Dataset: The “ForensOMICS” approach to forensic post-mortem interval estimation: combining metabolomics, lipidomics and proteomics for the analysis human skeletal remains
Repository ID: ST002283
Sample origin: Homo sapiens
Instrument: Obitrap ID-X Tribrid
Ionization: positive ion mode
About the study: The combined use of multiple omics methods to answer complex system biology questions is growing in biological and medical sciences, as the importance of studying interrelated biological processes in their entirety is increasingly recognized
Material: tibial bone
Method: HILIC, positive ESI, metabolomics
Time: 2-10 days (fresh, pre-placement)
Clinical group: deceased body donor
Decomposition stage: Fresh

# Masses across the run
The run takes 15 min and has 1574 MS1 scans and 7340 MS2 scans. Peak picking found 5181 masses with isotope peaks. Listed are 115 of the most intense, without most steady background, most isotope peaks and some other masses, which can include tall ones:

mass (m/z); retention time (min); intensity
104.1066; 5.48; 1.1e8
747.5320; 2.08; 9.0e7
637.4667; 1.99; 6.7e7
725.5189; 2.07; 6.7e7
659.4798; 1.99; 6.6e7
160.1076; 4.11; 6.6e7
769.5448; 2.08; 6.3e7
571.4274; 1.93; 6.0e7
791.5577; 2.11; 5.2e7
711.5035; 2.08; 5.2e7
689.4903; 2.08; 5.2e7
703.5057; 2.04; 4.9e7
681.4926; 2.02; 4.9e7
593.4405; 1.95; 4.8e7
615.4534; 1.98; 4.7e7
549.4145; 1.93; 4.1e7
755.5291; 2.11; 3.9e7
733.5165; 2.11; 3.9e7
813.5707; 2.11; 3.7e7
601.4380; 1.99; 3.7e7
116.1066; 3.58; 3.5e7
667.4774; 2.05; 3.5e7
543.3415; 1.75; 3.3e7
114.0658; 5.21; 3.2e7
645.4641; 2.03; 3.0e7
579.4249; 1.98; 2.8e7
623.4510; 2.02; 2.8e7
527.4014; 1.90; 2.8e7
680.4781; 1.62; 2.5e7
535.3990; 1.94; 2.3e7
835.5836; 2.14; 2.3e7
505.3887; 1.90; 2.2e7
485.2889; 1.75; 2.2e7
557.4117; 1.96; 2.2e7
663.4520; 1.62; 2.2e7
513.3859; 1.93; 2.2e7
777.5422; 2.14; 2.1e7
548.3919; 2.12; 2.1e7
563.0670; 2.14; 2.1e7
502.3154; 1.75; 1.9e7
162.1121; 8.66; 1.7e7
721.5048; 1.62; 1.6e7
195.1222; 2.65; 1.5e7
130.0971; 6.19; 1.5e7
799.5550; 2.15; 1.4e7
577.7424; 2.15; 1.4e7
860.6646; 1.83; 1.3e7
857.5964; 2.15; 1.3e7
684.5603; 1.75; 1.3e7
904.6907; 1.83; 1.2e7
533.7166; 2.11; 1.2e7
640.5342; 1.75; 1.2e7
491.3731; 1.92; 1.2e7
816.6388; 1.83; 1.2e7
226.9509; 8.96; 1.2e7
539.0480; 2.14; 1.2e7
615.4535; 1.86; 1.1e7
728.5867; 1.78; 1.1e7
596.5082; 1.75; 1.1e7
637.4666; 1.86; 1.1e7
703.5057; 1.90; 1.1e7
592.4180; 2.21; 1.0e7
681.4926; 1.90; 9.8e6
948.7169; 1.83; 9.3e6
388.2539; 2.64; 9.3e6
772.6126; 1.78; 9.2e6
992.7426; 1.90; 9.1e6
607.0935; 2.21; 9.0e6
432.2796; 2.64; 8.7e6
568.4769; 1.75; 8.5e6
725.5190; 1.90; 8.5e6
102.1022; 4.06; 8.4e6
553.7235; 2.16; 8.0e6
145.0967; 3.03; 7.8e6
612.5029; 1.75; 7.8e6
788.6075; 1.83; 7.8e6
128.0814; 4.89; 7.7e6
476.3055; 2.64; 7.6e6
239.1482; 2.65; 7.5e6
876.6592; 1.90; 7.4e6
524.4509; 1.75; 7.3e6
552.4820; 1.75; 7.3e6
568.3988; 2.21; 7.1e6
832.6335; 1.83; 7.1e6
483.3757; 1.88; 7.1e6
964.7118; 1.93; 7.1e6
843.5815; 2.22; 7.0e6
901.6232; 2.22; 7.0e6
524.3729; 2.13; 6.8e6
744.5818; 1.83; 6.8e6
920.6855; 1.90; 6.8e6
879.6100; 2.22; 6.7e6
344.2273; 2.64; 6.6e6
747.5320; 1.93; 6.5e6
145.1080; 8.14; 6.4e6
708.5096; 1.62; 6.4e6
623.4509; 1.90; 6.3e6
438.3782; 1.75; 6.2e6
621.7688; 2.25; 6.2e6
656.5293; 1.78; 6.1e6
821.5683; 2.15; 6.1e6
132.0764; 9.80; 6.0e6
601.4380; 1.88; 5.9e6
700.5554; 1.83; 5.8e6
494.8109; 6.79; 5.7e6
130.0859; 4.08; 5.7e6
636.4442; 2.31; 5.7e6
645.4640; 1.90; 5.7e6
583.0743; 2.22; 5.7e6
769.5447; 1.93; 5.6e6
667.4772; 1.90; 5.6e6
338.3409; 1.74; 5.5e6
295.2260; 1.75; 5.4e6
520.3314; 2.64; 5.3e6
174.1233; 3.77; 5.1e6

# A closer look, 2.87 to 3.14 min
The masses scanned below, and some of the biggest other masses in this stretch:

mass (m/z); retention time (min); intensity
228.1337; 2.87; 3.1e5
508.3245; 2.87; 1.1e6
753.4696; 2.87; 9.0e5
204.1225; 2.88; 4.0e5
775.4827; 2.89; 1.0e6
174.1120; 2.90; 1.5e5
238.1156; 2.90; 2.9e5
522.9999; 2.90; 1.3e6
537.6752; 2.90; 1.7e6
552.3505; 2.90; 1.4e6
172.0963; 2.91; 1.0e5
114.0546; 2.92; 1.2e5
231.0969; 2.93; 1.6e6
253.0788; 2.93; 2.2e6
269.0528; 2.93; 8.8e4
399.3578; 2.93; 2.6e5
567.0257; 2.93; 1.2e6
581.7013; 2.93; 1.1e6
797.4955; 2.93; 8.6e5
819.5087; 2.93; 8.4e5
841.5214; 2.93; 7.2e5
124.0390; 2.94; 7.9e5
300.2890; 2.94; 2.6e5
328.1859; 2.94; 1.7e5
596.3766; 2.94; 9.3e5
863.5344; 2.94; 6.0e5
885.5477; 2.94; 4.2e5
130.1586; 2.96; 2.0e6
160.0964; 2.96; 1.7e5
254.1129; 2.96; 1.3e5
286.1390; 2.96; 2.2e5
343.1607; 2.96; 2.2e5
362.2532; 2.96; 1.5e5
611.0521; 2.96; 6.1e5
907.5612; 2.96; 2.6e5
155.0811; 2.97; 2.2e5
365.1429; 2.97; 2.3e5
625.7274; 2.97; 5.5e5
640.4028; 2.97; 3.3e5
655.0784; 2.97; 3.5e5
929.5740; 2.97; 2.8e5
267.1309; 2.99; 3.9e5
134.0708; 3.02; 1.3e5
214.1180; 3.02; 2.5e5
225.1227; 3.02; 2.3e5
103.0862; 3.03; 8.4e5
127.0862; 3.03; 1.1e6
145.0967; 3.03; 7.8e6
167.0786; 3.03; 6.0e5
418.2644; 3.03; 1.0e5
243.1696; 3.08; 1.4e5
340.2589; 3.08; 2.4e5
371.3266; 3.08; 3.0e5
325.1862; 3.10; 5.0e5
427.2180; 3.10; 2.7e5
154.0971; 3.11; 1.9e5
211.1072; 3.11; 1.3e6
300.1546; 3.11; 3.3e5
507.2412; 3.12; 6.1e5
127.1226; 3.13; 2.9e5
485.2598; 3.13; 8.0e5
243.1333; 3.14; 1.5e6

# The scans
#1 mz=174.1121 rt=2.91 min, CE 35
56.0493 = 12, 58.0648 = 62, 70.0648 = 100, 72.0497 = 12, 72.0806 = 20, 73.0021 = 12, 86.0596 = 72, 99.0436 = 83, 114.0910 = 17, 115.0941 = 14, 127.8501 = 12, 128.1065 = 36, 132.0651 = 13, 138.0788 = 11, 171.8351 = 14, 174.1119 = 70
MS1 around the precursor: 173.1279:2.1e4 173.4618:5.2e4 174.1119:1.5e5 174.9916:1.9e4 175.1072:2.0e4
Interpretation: C8H16NO3+; most likely C8H15NO3 as [M+H]+. No structure assigned. Estimated probability 0.77.
Annotated peaks: 174.1119 precursor | 132.0651 C5H10NO3+ (C3H6 lost) | 128.1065 C7H14NO+ (CH2O2 lost) | 114.0910 C6H12NO+ (C2H4O2 lost) | 99.0436 C5H7O2+ (C3H9NO lost) | 86.0596 C4H8NO+ (C4H8O2 lost) | 72.0806 C4H10N+ | 70.0648 C4H8N+ | 58.0648 C3H8N+ | 56.0493 C3H6N+

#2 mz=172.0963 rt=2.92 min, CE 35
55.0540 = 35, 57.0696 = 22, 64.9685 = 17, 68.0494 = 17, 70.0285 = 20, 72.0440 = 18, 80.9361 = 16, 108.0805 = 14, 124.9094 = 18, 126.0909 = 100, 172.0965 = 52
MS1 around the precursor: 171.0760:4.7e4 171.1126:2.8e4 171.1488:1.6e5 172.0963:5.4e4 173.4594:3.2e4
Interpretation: C8H14NO3+; most likely C8H13NO3 as [M+H]+. No structure assigned. Estimated probability 0.86.
Annotated peaks: 172.0965 precursor | 126.0909 C7H12NO+ (CH2O2 lost) | 108.0805 C7H10N+ (CH2O2 + H2O lost) | 72.0440 C3H6NO+ | 70.0285 C3H4NO+ | 68.0494 C4H6N+ | 57.0696 C4H9+ | 55.0540 C4H7+
Possible structures for C8H13NO3 [M+H]+ (probability): 4% CC(C)CC1=NC(C(=O)O)CO1 | 4% CC(C)CC1=NOC(C(=O)O)C1 | 3% CC(C)CC1=CC(C(=O)O)NO1 | 3% 5-tert-butyl-4,5-dihydro-1,2-oxazole-3-carboxylic acid, CC(C)(C)C1CC(C(=O)O)=NO1 | 86% not listed

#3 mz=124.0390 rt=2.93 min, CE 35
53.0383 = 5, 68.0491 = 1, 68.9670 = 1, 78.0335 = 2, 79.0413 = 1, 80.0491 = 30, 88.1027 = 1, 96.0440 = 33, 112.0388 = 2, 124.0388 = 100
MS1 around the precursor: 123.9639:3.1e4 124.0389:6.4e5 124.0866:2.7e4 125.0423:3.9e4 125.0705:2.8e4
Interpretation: [M+H]+, C6H5NO2, O=C(O)c1cccnc1, nicotinic acid [level 2] The isomer Isonicotinic acid (O=C(O)c1ccncc1) fits about as well. (Pyridines and derivatives).
Annotated peaks: 124.0388 precursor | 96.0440 C5H6NO+ (CO lost) | 80.0491 C5H6N+ (CO2 lost) | 78.0335 C5H4N+ (CH2O2 lost) | 68.0491 C4H6N+ (C2O2 lost) | 53.0383 C4H5+ (C2HNO2 lost)

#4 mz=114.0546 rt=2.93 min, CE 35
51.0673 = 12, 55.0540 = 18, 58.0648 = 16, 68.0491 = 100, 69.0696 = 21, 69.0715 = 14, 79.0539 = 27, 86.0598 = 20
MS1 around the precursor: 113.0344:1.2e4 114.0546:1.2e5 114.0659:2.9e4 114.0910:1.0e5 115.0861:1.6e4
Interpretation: The ion is C5H8NO2+. Estimated probability 0.99. Class: Carboxylic acids and derivatives. Possibly formed in the source.
Annotated peaks: 86.0598 C4H8NO+ (CO lost) | 68.0491 C4H6N+ (CH2O2 lost) | 58.0648 C3H8N+ (C2O2 lost) | 55.0540 C4H7+ (CHNO2 lost)

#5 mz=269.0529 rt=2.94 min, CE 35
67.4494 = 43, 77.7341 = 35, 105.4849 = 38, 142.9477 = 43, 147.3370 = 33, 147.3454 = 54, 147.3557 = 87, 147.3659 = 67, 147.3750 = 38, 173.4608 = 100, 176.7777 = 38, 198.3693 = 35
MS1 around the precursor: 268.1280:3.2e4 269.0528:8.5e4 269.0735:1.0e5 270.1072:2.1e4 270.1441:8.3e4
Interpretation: The ion is C12H10N2NaO4+. This ion alone may not settle the call. Much of the strong signal is not assigned to this ion. The spectrum may be mixed.

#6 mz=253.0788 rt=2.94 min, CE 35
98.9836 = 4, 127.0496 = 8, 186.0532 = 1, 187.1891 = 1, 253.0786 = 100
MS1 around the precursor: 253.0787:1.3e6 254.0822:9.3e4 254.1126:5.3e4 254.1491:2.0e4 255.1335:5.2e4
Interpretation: C9H14N2NaO5+; most likely C9H14N2O5 as [M+Na]+. No structure assigned. Estimated probability 0.91. Class: Carboxylic acids and derivatives. This ion alone may not settle the call.
Annotated peaks: 253.0786 precursor | 127.0496 C5H7N2O2+

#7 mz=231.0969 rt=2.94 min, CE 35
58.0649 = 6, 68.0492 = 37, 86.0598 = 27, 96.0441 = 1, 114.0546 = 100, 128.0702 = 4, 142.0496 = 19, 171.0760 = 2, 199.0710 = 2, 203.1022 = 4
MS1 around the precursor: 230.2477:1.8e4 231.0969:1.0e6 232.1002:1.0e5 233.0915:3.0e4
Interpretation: Appears at about the same time as scan 6, and the two masses fit one molecule, C9H14N2O5, as [M+Na]+ there and [M+H]+ here. That would make the ion C9H15N2O5+.
Annotated peaks: 142.0496 C6H8NO3+ (C3H7NO2 lost) | 128.0702 C6H10NO2+ | 114.0546 C5H8NO2+ | 86.0598 C4H8NO+ | 68.0492 C4H6N+ | 58.0649 C3H8N+
Possible structures for C9H14N2O5 [M+H]+ (probability): 15% COC(=O)CNC(=O)C1CC(O)CN1C=O (in silico) | 3% CC(NC(=O)C1CC(O)CN1C=O)C(=O)O (in silico) | 82% not listed

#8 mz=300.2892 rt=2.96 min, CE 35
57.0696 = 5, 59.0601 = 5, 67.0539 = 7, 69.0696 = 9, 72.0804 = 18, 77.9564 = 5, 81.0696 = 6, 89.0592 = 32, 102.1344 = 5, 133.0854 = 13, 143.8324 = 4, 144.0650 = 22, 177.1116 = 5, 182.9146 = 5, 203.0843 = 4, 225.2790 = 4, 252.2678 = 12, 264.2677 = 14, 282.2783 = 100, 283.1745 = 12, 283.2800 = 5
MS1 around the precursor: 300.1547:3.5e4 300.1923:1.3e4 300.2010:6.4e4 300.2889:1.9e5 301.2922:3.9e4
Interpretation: The ion is C18H38NO2+. Estimated probability 1.00.
Annotated peaks: 282.2783 C18H36NO+ (H2O lost) | 264.2677 C18H34N+ (2 H2O lost) | 252.2678 C17H34N+ (CH4O2 lost) | 81.0696 C6H9+ | 72.0804 C4H10N+ | 69.0696 C5H9+ | 67.0539 C5H7+ | 57.0696 C4H9+

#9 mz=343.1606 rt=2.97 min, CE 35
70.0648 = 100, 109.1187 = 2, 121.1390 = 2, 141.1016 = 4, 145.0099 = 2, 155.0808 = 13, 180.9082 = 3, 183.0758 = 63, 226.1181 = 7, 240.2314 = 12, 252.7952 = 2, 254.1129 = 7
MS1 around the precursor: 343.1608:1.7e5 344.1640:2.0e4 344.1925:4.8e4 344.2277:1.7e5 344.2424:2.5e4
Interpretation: The ion is C14H23N4O6+. Estimated probability 0.92.
Annotated peaks: 254.1129 C11H16N3O4+ (C3H7NO2 lost) | 226.1181 C10H16N3O3+ | 183.0758 C8H11N2O3+ | 155.0808 C7H11N2O2+ | 70.0648 C4H8N+

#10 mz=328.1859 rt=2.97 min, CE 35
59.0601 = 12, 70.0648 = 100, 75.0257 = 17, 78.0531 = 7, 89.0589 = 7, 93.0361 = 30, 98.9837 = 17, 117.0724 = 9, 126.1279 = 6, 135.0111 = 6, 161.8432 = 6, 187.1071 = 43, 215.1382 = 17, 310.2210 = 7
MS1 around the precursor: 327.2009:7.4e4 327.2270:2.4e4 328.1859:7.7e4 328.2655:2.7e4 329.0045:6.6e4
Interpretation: C15H26N3O5+; most likely C15H25N3O5 as [M+H]+. No structure assigned. Estimated probability 0.94.
Annotated peaks: 215.1382 C10H19N2O3+ | 187.1071 C8H15N2O3+ | 126.1279 C8H16N+ | 89.0589 C4H9O2+ | 70.0648 C4H8N+ | 59.0601 C2H7N2+

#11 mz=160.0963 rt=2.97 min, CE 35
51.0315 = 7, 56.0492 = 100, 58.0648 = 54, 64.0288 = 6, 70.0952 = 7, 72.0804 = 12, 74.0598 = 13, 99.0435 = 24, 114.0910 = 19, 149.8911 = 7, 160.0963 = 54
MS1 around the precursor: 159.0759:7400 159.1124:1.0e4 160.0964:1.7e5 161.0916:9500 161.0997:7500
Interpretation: C7H14NO3+; most likely C7H13NO3 as [M+H]+. No structure assigned. Estimated probability 0.96.
Annotated peaks: 160.0963 precursor | 114.0910 C6H12NO+ (CH2O2 lost) | 99.0435 C5H7O2+ (C2H7NO lost) | 74.0598 C3H8NO+ (C4H6O2 lost) | 72.0804 C4H10N+ (C3H4O3 lost) | 58.0648 C3H8N+ | 56.0492 C3H6N+

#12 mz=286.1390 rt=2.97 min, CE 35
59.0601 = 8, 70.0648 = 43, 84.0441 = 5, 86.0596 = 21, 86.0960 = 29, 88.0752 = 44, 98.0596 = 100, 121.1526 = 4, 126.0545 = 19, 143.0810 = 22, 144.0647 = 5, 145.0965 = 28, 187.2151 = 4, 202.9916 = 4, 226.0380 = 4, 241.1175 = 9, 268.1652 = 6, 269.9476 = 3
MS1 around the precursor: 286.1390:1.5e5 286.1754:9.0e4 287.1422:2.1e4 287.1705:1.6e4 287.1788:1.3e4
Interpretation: Best ion formula, uncertain: C12H20N3O5+. Estimated probability 0.83. Class: Carboxylic acids and derivatives.
Annotated peaks: 241.1175 C11H17N2O4+ (CH3NO lost) | 145.0965 C6H13N2O2+ | 144.0647 C6H10NO3+ | 143.0810 C6H11N2O2+ | 126.0545 C6H8NO2+ | 98.0596 C5H8NO+ | 88.0752 C4H10NO+ | 86.0960 C5H12N+ | 86.0596 C4H8NO+ | 84.0441 C4H6NO+ | 70.0648 C4H8N+ | 59.0601 C2H7N2+
Possible structures for C12H19N3O5 [M+H]+ (probability): 10% Glycyl-prolyl-hydroxyproline, NCC(=O)N1CCCC1C(=O)N1CC(O)CC1C(=O)O | 3% NCC(=O)N1CC(O)CC1C(=O)N1CCCC1C(=O)O | 87% not listed

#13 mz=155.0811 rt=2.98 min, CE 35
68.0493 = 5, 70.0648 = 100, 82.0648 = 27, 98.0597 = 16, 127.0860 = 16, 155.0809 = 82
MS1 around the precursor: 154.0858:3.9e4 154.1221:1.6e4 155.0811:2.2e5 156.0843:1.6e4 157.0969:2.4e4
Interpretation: Comes out with scan 9, whose fragments include this mass, so it may be a piece formed before the scan. Going by this scan only: Cyclo-prolylglycine, O=C1NCC(=O)N2CCCC12 or a close isomer (C7H10N2O2, [M+H]+). Estimated probability 0.90. Class: Carboxylic acids and derivatives.
Annotated peaks: 155.0809 precursor | 127.0860 C6H11N2O+ (CO lost) | 98.0597 C5H8NO+ (C2H3NO lost) | 82.0648 C5H8N+ (C2H3NO2 lost) | 70.0648 C4H8N+ (C3H3NO2 lost) | 68.0493 C4H6N+ (C3H5NO2 lost)
Possible structures for C7H10N2O2 [M+H]+ (probability): 44% Cyclo-prolylglycine, O=C1NCC(=O)N2CCCC12 | 56% not listed

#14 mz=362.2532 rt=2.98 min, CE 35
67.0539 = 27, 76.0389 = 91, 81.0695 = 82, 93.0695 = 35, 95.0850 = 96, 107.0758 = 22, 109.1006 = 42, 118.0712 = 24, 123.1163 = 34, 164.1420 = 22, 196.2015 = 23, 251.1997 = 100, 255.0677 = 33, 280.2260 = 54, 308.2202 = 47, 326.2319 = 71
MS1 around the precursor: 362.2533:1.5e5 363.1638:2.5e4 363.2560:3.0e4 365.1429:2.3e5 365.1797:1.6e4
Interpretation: C18H36NO6+; most likely C18H35NO6 as [M+H]+. No structure assigned. Estimated probability 0.92.
Annotated peaks: 326.2319 C18H32NO4+ (2 H2O lost) | 308.2202 C18H30NO3+ (3 H2O lost) | 280.2260 C17H30NO2+ | 251.1997 C16H27O2+ | 164.1420 C11H18N+ | 123.1163 C9H15+ | 109.1006 C8H13+ | 95.0850 C7H11+ | 93.0695 C7H9+ | 81.0695 C6H9+ | 76.0389 C2H6NO2+ | 67.0539 C5H7+
Possible structures for C18H35NO6 [M+H]+ (probability): 19% O=C(O)CNC(=O)CCCCCCCC(O)C(O)CCCCCCO (in silico) | 81% not listed

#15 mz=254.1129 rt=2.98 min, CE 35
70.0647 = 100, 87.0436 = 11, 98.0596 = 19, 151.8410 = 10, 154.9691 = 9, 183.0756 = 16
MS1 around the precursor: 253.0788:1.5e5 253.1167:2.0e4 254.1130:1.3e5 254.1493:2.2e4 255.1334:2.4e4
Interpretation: The ion is C11H16N3O4+. Estimated probability 0.99. Class: Carboxylic acids and derivatives.
Annotated peaks: 183.0756 C8H11N2O3+ (C3H5NO lost) | 98.0596 C5H8NO+ | 87.0436 C4H7O2+ | 70.0647 C4H8N+

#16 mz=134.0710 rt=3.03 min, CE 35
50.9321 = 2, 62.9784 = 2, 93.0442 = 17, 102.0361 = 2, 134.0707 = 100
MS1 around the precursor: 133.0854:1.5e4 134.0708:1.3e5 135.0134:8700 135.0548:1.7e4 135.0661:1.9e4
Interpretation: The ion is C7H8N3+. Estimated probability 0.98.
Annotated peaks: 134.0707 precursor | 93.0442 C5H5N2+ (C2H3N lost)

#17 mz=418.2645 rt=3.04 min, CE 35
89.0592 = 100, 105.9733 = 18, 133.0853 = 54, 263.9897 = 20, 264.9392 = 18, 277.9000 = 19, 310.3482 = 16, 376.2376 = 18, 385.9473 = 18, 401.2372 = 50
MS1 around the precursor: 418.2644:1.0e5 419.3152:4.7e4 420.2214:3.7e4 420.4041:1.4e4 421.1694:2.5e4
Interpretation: C17H40NO10+; most likely C17H36O10 as [M+NH4]+. No structure assigned. Estimated probability 0.90. Class: Glycerolipids. This scan alone may not settle the call.
Annotated peaks: 401.2372 C17H37O10+ (NH3 lost) | 133.0853 C6H13O3+ | 89.0592 C4H9O2+
Possible structures for C17H36O10 [M+NH4]+ (probability): 7% OCCOCCOCCOCCOCCOCC(O)COCCOCCO (in silico) | 6% OCCOCCOCCOCCOCC(O)COCCOCCOCCO (in silico) | 87% not listed

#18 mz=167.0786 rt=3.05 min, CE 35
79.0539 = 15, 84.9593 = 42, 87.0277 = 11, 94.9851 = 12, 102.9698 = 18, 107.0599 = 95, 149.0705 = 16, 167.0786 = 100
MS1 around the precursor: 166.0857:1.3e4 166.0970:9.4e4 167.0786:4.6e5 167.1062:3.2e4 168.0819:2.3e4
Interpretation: C6H12N2NaO2+; most likely C6H12N2O2 as [M+Na]+. No structure assigned. Estimated probability 0.91. Class: Carboxylic acids and derivatives. This ion alone may not settle the call.
Annotated peaks: 167.0786 precursor | 107.0599 C6H7N2+ | 79.0539 C6H7+

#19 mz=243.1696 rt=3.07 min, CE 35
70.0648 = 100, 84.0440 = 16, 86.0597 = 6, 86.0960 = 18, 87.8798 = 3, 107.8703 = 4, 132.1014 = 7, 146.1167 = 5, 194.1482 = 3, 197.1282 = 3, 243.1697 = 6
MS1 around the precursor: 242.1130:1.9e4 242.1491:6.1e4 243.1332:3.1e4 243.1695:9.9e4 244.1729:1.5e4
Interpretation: C12H23N2O3+; most likely C12H22N2O3 as [M+H]+. No structure assigned. Estimated probability 0.95. Class: Carboxylic acids and derivatives.
Annotated peaks: 243.1697 precursor | 146.1167 C7H16NO2+ (C5H7NO lost) | 132.1014 C6H14NO2+ | 86.0960 C5H12N+ | 86.0597 C4H8NO+ | 84.0440 C4H6NO+ | 70.0648 C4H8N+

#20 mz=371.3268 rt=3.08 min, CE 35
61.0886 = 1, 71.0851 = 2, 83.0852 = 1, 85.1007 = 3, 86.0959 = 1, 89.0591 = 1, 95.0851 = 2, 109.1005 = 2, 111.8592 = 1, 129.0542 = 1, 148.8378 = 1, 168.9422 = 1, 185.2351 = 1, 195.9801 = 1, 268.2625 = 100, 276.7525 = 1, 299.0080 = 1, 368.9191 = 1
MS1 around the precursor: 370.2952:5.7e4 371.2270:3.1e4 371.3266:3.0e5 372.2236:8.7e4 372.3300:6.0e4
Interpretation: The ion is C21H43N2O3+. Estimated probability 1.00.
Annotated peaks: 268.2625 C17H34NO+

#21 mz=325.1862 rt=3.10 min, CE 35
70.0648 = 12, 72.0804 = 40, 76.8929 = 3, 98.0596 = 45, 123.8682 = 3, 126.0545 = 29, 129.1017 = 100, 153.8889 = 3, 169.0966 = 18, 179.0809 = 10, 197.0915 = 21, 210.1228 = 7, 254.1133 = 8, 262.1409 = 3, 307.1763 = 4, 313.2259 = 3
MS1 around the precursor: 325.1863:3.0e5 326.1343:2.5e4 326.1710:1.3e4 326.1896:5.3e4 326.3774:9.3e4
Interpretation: C15H25N4O4+; most likely C15H24N4O4 as [M+H]+. No structure assigned. Estimated probability 0.94. Class: Carboxylic acids and derivatives.
Annotated peaks: 254.1133 C11H16N3O4+ (C4H9N lost) | 210.1228 C10H16N3O2+ | 197.0915 C9H13N2O3+ | 179.0809 C9H11N2O2+ | 169.0966 C8H13N2O2+ | 129.1017 C6H13N2O+ | 126.0545 C6H8NO2+ | 98.0596 C5H8NO+ | 72.0804 C4H10N+ | 70.0648 C4H8N+
Possible structures for C15H24N4O4 [M+H]+ (probability): 16% CC(NC(=O)C1CCCN1C=O)C(=O)NCC(=O)N1CCCC1 (in silico) | 84% not listed

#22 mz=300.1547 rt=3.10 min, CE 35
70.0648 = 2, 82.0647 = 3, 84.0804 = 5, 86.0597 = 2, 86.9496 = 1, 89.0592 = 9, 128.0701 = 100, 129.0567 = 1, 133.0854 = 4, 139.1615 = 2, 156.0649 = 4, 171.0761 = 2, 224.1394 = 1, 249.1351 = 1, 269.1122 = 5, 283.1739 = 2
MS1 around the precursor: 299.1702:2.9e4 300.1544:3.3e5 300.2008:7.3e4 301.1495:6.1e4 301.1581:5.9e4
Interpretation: C13H22N3O5+; most likely C13H21N3O5 as [M+H]+. No structure assigned. Estimated probability 1.00. Class: Carboxylic acids and derivatives.
Annotated peaks: 269.1122 C12H17N2O5+ (CH5N lost) | 156.0649 C7H10NO3+ | 133.0854 C6H13O3+ | 128.0701 C6H10NO2+ | 89.0592 C4H9O2+ | 84.0804 C5H10N+

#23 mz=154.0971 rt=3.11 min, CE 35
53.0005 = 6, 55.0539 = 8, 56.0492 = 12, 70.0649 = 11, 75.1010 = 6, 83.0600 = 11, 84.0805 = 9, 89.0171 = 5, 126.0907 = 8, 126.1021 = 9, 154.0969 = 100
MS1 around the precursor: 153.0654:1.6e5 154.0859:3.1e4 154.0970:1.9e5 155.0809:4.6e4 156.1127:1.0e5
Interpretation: The ion is C7H12N3O+. Estimated probability 0.97.
Annotated peaks: 154.0969 precursor | 126.1021 C6H12N3+ (CO lost) | 84.0805 C5H10N+ (C2H2N2O lost) | 83.0600 C4H7N2+ (C3H5NO lost) | 70.0649 C4H8N+ (C3H4N2O lost) | 56.0492 C3H6N+ (C4H6N2O lost) | 55.0539 C4H7+ (C3H5N3O lost)

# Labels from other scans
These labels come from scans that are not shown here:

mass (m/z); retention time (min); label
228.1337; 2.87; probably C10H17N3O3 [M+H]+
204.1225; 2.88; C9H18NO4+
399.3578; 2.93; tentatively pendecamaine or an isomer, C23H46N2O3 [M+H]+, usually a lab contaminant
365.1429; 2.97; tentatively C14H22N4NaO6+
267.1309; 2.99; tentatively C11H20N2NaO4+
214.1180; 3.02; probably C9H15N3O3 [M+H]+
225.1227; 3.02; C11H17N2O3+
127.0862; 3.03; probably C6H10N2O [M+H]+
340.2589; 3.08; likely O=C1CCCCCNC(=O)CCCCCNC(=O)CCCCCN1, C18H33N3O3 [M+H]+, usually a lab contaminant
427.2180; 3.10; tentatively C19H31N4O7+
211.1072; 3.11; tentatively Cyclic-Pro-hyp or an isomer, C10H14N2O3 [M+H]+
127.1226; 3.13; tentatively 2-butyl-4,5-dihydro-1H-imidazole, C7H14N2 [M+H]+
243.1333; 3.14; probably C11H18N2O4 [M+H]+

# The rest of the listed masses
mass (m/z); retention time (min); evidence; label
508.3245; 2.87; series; likely an ethoxylated polymer, in a series with steps of C2H4O
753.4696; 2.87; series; likely an ethoxylated polymer, in a series with steps of C2H4O
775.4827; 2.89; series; likely an ethoxylated polymer, in a series with steps of C2H4O
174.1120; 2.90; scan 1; probably C8H15NO3 [M+H]+
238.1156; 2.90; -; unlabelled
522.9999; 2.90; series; likely an ethoxylated polymer, in a series with steps of C2H4O
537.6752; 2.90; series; likely an ethoxylated polymer, in a series with steps of C2H4O
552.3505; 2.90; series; likely an ethoxylated polymer, in a series with steps of C2H4O
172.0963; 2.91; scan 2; probably C8H13NO3 [M+H]+
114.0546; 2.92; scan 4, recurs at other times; C5H8NO2+ (perhaps background, or a peak's tail)
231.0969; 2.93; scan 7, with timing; probably [M+H]+ of the molecule that gives 253.0788 (C9H14N2O5)
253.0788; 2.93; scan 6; probably C9H14N2O5 [M+Na]+
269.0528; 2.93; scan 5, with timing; probably C12H10N2NaO4+ (the spectrum may be mixed), though it may just be [M+K]+ of the molecule that gives 253.0788 (C9H14N2O5)
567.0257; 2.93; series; likely an ethoxylated polymer, in a series with steps of C2H4O
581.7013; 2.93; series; likely an ethoxylated polymer, in a series with steps of C2H4O
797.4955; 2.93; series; likely an ethoxylated polymer, in a series with steps of C2H4O
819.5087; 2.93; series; likely an ethoxylated polymer, in a series with steps of C2H4O
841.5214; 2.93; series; likely an ethoxylated polymer, in a series with steps of C2H4O
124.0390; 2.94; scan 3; putatively nicotinic acid or an isomer, C6H5NO2 [M+H]+
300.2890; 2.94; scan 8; C18H38NO2+
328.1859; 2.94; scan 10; probably C15H25N3O5 [M+H]+
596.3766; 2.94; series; likely an ethoxylated polymer, in a series with steps of C2H4O
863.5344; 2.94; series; likely an ethoxylated polymer, in a series with steps of C2H4O
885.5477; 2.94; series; likely an ethoxylated polymer, in a series with steps of C2H4O
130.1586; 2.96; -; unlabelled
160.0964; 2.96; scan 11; probably C7H13NO3 [M+H]+
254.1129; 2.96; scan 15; C11H16N3O4+
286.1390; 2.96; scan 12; tentatively C12H20N3O5+
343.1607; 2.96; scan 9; C14H23N4O6+
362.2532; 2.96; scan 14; probably C18H35NO6 [M+H]+
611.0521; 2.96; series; likely an ethoxylated polymer, in a series with steps of C2H4O
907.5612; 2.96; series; likely an ethoxylated polymer, in a series with steps of C2H4O
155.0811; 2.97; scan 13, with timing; Cyclo-prolylglycine or an isomer, C7H10N2O2 [M+H]+, though it may just be an in-source fragment of the molecule that gives 343.1607 (C14H23N4O6+)
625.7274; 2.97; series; likely an ethoxylated polymer, in a series with steps of C2H4O
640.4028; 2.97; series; likely an ethoxylated polymer, in a series with steps of C2H4O
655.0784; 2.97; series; likely an ethoxylated polymer, in a series with steps of C2H4O
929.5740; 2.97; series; likely an ethoxylated polymer, in a series with steps of C2H4O
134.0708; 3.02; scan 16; C7H8N3+
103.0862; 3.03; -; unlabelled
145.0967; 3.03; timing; probably [M+H]+ of the molecule that gives 167.0786 (C6H12N2O2)
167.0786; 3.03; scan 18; probably C6H12N2O2 [M+Na]+
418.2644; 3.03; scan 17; probably C17H36O10 [M+NH4]+
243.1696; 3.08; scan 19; probably C12H22N2O3 [M+H]+
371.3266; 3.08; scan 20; C21H43N2O3+
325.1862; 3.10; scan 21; probably C15H24N4O4 [M+H]+
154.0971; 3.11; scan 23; C7H12N3O+
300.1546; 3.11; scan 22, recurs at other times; probably C13H21N3O5 [M+H]+ (perhaps background, or a peak's tail)
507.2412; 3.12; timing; probably [2M+Na]+ of the molecule that gives 243.1333 (C11H18N2O4)
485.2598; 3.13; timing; probably [2M+H]+ of the molecule that gives 243.1333 (C11H18N2O4)

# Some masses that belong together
- At 2.93 min, 2 masses probably come from one molecule, C9H14N2O5: 253.0788 [M+Na]+ and 231.0969 [M+H]+.
- At 3.03 min, 2 masses probably come from one molecule, C6H12N2O2: 167.0786 [M+Na]+ and 145.0967 [M+H]+.
- At 3.14 min, 3 masses probably come from one molecule, C11H18N2O4: 243.1333 [M+H]+, 485.2598 [2M+H]+ and 507.2412 [2M+Na]+.